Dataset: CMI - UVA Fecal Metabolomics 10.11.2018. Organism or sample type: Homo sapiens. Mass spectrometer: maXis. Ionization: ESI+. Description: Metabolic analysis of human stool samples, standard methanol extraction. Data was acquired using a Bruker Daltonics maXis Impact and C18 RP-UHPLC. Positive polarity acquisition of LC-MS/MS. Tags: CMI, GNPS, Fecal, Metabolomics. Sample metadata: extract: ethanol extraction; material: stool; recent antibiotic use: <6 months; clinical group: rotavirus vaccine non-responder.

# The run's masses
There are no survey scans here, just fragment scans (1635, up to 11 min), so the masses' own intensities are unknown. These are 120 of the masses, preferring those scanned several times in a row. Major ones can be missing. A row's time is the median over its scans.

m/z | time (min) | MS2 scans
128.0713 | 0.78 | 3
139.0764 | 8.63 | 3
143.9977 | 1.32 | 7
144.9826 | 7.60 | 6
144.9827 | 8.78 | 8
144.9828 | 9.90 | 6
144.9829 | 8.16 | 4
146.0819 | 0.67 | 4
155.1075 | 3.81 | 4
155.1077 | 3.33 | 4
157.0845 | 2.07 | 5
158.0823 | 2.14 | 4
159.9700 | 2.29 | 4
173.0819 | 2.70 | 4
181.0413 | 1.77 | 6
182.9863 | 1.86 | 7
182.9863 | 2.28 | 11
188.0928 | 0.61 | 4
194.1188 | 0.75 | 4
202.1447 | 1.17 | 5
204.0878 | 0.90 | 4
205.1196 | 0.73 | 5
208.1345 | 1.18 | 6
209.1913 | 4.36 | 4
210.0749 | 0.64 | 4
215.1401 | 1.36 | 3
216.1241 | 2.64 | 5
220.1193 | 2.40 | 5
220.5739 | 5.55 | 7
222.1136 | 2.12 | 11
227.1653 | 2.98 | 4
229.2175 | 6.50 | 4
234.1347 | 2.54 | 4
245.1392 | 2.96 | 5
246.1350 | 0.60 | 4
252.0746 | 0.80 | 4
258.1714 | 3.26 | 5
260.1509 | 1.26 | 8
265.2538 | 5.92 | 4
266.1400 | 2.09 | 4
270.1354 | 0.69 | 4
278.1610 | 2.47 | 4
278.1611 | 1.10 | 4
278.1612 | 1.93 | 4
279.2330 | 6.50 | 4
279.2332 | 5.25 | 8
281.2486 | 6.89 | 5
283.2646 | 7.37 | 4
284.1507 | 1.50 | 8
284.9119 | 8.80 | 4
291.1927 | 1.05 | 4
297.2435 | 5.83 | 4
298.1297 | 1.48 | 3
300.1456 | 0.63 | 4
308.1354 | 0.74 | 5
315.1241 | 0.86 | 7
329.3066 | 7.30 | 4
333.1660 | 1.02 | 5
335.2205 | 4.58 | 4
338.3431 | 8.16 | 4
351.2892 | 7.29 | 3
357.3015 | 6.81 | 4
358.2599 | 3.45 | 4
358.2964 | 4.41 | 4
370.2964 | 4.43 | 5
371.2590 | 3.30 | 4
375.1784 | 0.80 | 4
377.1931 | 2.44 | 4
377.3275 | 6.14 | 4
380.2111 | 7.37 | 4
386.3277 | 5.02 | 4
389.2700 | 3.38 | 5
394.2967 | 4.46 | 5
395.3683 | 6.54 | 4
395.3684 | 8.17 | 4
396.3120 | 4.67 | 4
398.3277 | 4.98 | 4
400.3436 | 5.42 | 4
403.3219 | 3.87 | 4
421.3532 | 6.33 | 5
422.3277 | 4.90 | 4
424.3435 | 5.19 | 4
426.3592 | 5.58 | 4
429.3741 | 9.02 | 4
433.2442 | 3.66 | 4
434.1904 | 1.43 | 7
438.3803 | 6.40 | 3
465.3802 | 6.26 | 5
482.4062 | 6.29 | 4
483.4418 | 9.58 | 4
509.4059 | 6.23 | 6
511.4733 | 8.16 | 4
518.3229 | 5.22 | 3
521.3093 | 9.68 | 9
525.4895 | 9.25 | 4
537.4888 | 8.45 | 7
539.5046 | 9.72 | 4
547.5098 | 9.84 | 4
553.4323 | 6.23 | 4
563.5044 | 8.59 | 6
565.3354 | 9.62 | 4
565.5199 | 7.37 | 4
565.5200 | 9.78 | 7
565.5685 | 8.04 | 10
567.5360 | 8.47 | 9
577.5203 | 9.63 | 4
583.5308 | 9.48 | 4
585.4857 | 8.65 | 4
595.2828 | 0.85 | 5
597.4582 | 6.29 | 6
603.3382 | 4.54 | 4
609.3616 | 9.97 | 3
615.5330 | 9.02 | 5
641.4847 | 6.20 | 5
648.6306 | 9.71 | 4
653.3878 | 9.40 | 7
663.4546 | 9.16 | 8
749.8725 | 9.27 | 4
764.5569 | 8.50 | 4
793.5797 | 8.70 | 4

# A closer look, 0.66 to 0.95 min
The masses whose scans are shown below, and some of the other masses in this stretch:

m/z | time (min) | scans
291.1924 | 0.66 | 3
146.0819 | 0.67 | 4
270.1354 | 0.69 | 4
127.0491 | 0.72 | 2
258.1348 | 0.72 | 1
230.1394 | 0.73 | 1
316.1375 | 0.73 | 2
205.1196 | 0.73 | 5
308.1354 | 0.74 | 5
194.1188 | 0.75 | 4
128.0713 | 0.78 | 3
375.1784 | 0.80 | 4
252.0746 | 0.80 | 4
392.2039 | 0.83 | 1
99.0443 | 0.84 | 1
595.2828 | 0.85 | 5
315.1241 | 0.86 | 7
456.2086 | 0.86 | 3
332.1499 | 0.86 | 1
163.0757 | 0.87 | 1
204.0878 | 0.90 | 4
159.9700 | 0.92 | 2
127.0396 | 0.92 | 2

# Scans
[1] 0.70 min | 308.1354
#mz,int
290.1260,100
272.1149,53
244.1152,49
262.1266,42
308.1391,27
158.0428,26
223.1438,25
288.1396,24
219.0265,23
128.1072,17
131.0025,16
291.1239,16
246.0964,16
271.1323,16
Tentative composition C12H22NO8+.

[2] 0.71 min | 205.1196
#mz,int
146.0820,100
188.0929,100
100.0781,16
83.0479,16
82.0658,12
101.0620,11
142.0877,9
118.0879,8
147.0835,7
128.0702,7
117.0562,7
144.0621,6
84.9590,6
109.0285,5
Tentative composition C8H17N2O4+. This spectrum alone may not be enough to confirm it.
Peaks: 82.0658: C5H8N+ | 109.0285: C6H5O2+ | 128.0702: C6H10NO2+ | 142.0877: C7H12NO2+ | 146.0820: C6H12NO3+ | 188.0929: C8H14NO4+

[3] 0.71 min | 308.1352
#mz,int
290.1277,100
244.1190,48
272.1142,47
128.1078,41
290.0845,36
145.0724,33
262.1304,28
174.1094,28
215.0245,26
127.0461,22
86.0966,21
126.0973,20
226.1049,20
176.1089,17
Tentative composition C12H22NO8+.

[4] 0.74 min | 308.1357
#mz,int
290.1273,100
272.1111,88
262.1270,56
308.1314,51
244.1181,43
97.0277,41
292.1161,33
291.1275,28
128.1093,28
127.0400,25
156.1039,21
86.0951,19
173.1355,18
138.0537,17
Neutral losses: CH2O2 + H2O to 244.1181. Fragments with one fitting formula: 127.0400 C6H7O3+.

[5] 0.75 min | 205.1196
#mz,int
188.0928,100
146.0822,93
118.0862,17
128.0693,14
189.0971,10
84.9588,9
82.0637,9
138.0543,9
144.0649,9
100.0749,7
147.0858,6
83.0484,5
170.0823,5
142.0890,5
Tentative composition C8H17N2O4+. This spectrum alone may not be enough to confirm it.
Peaks: 118.0862: C5H12NO2+ | 146.0822: C6H12NO3+ | 170.0823: C8H12NO3+ | 188.0928: C8H14NO4+

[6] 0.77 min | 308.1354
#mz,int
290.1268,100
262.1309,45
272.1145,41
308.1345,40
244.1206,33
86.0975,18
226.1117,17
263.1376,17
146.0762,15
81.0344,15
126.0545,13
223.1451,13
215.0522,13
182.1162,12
Tentative composition C12H22NO8+. This scan alone may not settle the call.

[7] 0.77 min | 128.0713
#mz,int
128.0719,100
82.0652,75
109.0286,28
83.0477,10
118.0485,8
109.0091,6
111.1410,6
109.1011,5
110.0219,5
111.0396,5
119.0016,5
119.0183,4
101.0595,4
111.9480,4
Composition C6H10NO2+; not identified further.
Peaks: 82.0652: C5H8N+ | 101.0595: C5H9O2+ | 128.0719: C6H10NO2+ precursor
Candidates for C6H9NO2 [M+H]+, with the chance of each: 0.04 4-Methylene-proline, C=C1CNC(C(=O)O)C1 | 0.04 2,3,4,5-tetrahydropyridine-2-carboxylic acid, O=C(O)C1CCCC=N1 | 0.04 3-azabicyclo[3.1.0]hexane-2-carboxylic acid, O=C(O)C1NCC2CC21 | 0.88 none of these

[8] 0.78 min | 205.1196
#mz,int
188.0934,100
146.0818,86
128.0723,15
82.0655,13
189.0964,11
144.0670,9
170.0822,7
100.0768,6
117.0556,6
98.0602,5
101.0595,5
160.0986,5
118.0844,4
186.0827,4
Likely formula C8H13NO4 ([M+NH4]+, ion C8H17N2O4+).
Peaks: 82.0655: C5H8N+ | 98.0602: C5H8NO+ | 100.0768: C5H10NO+ | 101.0595: C5H9O2+ | 117.0556: C5H9O3+ | 144.0670: C6H10NO3+ | 146.0818: C6H12NO3+ | 170.0822: C8H12NO3+ | 188.0934: C8H14NO4+

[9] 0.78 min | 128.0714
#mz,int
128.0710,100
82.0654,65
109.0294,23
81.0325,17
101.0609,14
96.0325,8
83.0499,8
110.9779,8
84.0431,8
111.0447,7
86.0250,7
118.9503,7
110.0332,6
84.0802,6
Likely formula C6H9NO2 ([M+H]+, ion C6H10NO2+).
Peaks: 82.0654: C5H8N+ | 83.0499: C5H7O+ | 84.0802: C5H10N+ | 101.0609: C5H9O2+ | 111.0447: C6H7O2+ | 128.0710: C6H10NO2+ precursor

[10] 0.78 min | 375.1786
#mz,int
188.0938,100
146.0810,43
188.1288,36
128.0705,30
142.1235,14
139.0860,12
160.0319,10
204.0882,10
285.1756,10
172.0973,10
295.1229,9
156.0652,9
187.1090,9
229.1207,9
Appears at about the same time as scan 8, and together they fit one molecule, C8H13NO4, as [M+NH4]+ there and [2M+H]+ here. That would make the ion C16H27N2O8+.
Peaks: 128.0705: C6H10NO2+ | 142.1235: C8H16NO+ | 146.0810: C6H12NO3+ | 156.0652: C7H10NO3+ | 172.0973: C8H14NO3+ | 187.1090: C8H15N2O3+ | 188.1288: C9H18NO3+ | 204.0882: C8H14NO5+

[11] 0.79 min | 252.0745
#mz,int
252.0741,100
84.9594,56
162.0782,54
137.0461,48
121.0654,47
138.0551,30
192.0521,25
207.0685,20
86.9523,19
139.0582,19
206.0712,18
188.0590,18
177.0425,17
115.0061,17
Tentative composition C9H10N5O4+. This scan alone may not settle the call.

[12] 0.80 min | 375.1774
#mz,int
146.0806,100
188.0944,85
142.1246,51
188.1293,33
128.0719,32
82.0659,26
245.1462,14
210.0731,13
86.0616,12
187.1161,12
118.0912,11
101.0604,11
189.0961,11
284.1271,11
Comes out with scan 8, and the two masses fit one molecule, C8H13NO4, as [M+NH4]+ there and [2M+H]+ here. The ion is then C16H27N2O8+.

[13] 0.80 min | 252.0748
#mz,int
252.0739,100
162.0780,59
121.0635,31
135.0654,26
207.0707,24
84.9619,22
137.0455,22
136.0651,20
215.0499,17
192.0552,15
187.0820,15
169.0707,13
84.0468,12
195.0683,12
Tentative composition C9H10N5O4+. This scan alone may not settle the call.

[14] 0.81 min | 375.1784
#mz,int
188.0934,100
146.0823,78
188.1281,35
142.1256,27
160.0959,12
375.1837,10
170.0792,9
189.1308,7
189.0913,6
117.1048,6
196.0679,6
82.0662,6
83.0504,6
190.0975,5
Elutes with scan 8, and together they fit one molecule, C8H13NO4, as [M+NH4]+ there and [2M+H]+ here. So this ion is probably C16H27N2O8+.
Peaks: 82.0662: C5H8N+ | 83.0504: C5H7O+ | 146.0823: C6H12NO3+ | 188.0934: C8H14NO4+ | 188.1281: C9H18NO3+ | 189.0913: C12H13O2+

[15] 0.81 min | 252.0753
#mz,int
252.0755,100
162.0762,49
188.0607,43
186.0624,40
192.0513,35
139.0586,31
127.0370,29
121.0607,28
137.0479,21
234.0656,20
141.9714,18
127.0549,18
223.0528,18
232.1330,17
Neutral losses: H2O to 234.0656. Fragments with one fitting formula: 127.0549 C10H7+.

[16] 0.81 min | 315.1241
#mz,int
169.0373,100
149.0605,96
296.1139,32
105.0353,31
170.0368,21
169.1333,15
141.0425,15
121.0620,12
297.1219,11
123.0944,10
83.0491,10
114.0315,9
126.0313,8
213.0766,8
Tentative composition C18H19O5+. Much of the strong signal is not assigned to this ion.

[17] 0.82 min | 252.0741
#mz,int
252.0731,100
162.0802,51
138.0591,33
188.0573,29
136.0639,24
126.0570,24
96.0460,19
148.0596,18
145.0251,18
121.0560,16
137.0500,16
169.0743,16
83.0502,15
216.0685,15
Composition C9H10N5O4+; not identified further. This scan alone may not settle the call. Much of the strong signal is not assigned to this ion.

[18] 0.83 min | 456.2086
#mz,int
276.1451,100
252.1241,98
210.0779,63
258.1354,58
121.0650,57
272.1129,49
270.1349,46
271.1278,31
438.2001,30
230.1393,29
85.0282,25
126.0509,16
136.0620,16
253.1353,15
Likely formula C18H33NO12 ([M+H]+, ion C18H34NO12+). This scan alone may not settle the call.
Peaks: 85.0282: C4H5O2+ | 121.0650: C8H9O+ | 210.0779: C10H12NO4+ | 230.1393: C11H20NO4+ | 258.1354: C12H20NO5+ | 276.1451: C12H22NO6+ | 438.2001: C18H32NO11+
Candidates for C18H33NO12 [M+H]+, with the chance of each: 0.14 CC(C)CC(NCC1(O)OCC(O)C(OC2OC(CO)C(O)C(O)C2O)C1O)C(=O)O | 0.03 CC(C)CC(NCC1(O)OC(CO)C(OC2OC(CO)C(O)C(O)C2O)C1O)C(=O)O | 0.83 none of these

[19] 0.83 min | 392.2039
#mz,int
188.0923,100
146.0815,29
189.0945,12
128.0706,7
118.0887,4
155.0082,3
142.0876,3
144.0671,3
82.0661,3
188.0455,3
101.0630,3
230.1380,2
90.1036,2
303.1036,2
Tentative composition C16H30N3O8+. This ion alone may not settle the call.
Peaks: 128.0706: C6H10NO2+ | 146.0815: C6H12NO3+ | 188.0923: C8H14NO4+

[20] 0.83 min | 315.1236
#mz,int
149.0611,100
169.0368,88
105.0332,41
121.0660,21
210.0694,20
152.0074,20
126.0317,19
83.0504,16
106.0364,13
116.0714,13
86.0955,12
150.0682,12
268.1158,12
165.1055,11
Fragments with one fitting formula: 121.0660 C8H9O+, 116.0714 C5H10NO2+, 83.0504 C5H7O+.

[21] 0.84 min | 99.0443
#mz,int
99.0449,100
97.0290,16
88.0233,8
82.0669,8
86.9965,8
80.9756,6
Likely formula C5H6O2 ([M+H]+, ion C5H7O2+).

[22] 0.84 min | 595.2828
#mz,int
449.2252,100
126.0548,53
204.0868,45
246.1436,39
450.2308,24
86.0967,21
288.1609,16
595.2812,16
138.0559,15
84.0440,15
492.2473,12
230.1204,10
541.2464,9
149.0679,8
Neutral losses: C6H10O4 to 449.2252. Fragments with one fitting formula: 138.0559 C7H8NO2+, 86.0967 C5H12N+, 84.0440 C4H6NO+. Often a marker: 86.0967 (leucine or isoleucine immonium); isomers are possible.

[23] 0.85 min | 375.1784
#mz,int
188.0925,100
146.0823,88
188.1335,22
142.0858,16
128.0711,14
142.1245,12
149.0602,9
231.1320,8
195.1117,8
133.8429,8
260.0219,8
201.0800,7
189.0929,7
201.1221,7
Elutes with scan 8, and the two masses fit one molecule, C8H13NO4, as [M+NH4]+ there and [2M+H]+ here. The ion is then C16H27N2O8+.
Peaks: 128.0711: C6H10NO2+ | 142.0858: C7H12NO2+ | 146.0823: C6H12NO3+ | 149.0602: C9H9O2+ | 188.0925: C8H14NO4+

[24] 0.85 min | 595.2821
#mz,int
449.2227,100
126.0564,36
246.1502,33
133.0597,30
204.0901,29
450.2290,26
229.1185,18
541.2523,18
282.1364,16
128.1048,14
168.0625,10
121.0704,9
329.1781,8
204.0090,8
Neutral losses: 3 H2O to 541.2523, C6H10O4 to 449.2227.

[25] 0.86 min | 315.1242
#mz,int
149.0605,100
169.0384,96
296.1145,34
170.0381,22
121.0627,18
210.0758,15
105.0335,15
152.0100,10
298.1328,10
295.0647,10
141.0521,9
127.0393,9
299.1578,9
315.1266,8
Tentative composition C18H19O5+. Much of the strong signal is not assigned to this ion.

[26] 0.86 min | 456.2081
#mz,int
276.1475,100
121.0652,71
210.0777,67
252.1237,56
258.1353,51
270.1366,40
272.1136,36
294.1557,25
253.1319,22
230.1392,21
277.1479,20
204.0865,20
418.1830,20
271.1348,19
Tentative composition C18H34NO12+. This scan alone may not settle the call.

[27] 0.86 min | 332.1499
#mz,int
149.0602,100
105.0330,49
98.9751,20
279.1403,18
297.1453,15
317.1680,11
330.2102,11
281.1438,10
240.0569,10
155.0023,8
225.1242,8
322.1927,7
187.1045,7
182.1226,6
Tentative composition C18H22NO5+.
Peaks: 105.0330: C7H5O+ | 149.0602: C9H9O2+

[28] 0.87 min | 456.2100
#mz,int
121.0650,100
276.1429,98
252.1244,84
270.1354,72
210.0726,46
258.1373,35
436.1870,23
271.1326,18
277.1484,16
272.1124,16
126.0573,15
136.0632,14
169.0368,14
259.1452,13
Tentative composition C18H34NO12+. This scan alone may not settle the call.

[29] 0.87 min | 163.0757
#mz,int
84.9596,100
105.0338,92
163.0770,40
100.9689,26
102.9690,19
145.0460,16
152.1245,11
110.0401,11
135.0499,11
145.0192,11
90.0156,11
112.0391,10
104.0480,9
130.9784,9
Likely formula C10H10O2 ([M+H]+, ion C10H11O2+). Much of the strong signal is not assigned to this ion.

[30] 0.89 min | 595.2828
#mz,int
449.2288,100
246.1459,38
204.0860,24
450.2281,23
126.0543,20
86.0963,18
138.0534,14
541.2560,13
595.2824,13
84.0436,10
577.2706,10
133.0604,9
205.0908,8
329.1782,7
Formula candidates: C28H43N4O8S+ 0.09. Fragments with one fitting formula: 86.0963 C5H12N+. Often a marker: 86.0963 (leucine or isoleucine immonium); isomers are possible.

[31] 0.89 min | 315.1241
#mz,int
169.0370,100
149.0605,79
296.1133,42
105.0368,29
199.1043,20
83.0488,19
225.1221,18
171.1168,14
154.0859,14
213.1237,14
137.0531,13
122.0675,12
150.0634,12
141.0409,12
Tentative composition C18H19O5+. Much of the strong signal is not assigned to this ion.

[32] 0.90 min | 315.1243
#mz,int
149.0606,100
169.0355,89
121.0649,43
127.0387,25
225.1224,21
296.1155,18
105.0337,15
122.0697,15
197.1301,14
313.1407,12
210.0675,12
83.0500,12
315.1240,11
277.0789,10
Composition C18H19O5+; not identified further.
Peaks: 83.0500: C5H7O+ | 105.0337: C7H5O+ | 121.0649: C8H9O+ | 127.0387: C6H7O3+ | 149.0606: C9H9O2+ | 210.0675: C14H10O2+• | 315.1240: C18H19O5+ precursor

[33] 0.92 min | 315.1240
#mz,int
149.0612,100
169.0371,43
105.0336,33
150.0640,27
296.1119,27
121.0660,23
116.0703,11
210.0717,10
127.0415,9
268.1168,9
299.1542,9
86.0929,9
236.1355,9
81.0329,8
Composition C18H19O5+; not identified further.
Peaks: 81.0329: C5H5O+ | 105.0336: C7H5O+ | 121.0660: C8H9O+ | 149.0612: C9H9O2+
Candidates for C18H18O5 [M+H]+, with the chance of each: 0.20 Diethylene glycol dibenzoate, O=C(OCCOCCOC(=O)c1ccccc1)c1ccccc1 | 0.80 none of these

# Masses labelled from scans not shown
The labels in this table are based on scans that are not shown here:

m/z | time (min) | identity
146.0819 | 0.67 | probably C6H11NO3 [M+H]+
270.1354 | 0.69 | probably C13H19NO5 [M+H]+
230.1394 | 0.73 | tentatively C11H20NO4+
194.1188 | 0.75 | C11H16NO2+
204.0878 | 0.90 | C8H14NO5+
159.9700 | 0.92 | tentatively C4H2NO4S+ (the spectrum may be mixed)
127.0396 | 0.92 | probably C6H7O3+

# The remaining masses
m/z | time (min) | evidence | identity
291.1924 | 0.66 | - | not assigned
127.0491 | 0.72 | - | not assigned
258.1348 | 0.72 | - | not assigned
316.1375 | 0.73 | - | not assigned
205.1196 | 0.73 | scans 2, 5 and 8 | probably C8H13NO4 [M+NH4]+
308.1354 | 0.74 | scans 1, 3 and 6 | tentatively C12H22NO8+
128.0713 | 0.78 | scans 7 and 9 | probably C6H9NO2 [M+H]+
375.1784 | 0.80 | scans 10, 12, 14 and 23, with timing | probably [2M+H]+ of the molecule that gives 205.1196 (C8H13NO4)
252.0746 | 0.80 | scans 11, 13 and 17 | tentatively C9H10N5O4+
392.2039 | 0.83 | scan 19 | tentatively C16H30N3O8+
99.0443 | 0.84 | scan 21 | probably C5H6O2 [M+H]+
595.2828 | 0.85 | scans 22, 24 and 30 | not assigned
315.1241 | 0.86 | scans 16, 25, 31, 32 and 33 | tentatively C18H19O5+ (the spectrum may be mixed)
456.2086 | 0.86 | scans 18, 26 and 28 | probably C18H33NO12 [M+H]+
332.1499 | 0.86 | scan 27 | tentatively C18H22NO5+
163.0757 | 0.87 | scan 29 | probably C10H10O2 [M+H]+ (the spectrum may be mixed)

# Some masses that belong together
- At 0.73 min, 2 masses probably come from one molecule, C8H13NO4: 205.1196 [M+NH4]+ and 375.1784 [2M+H]+.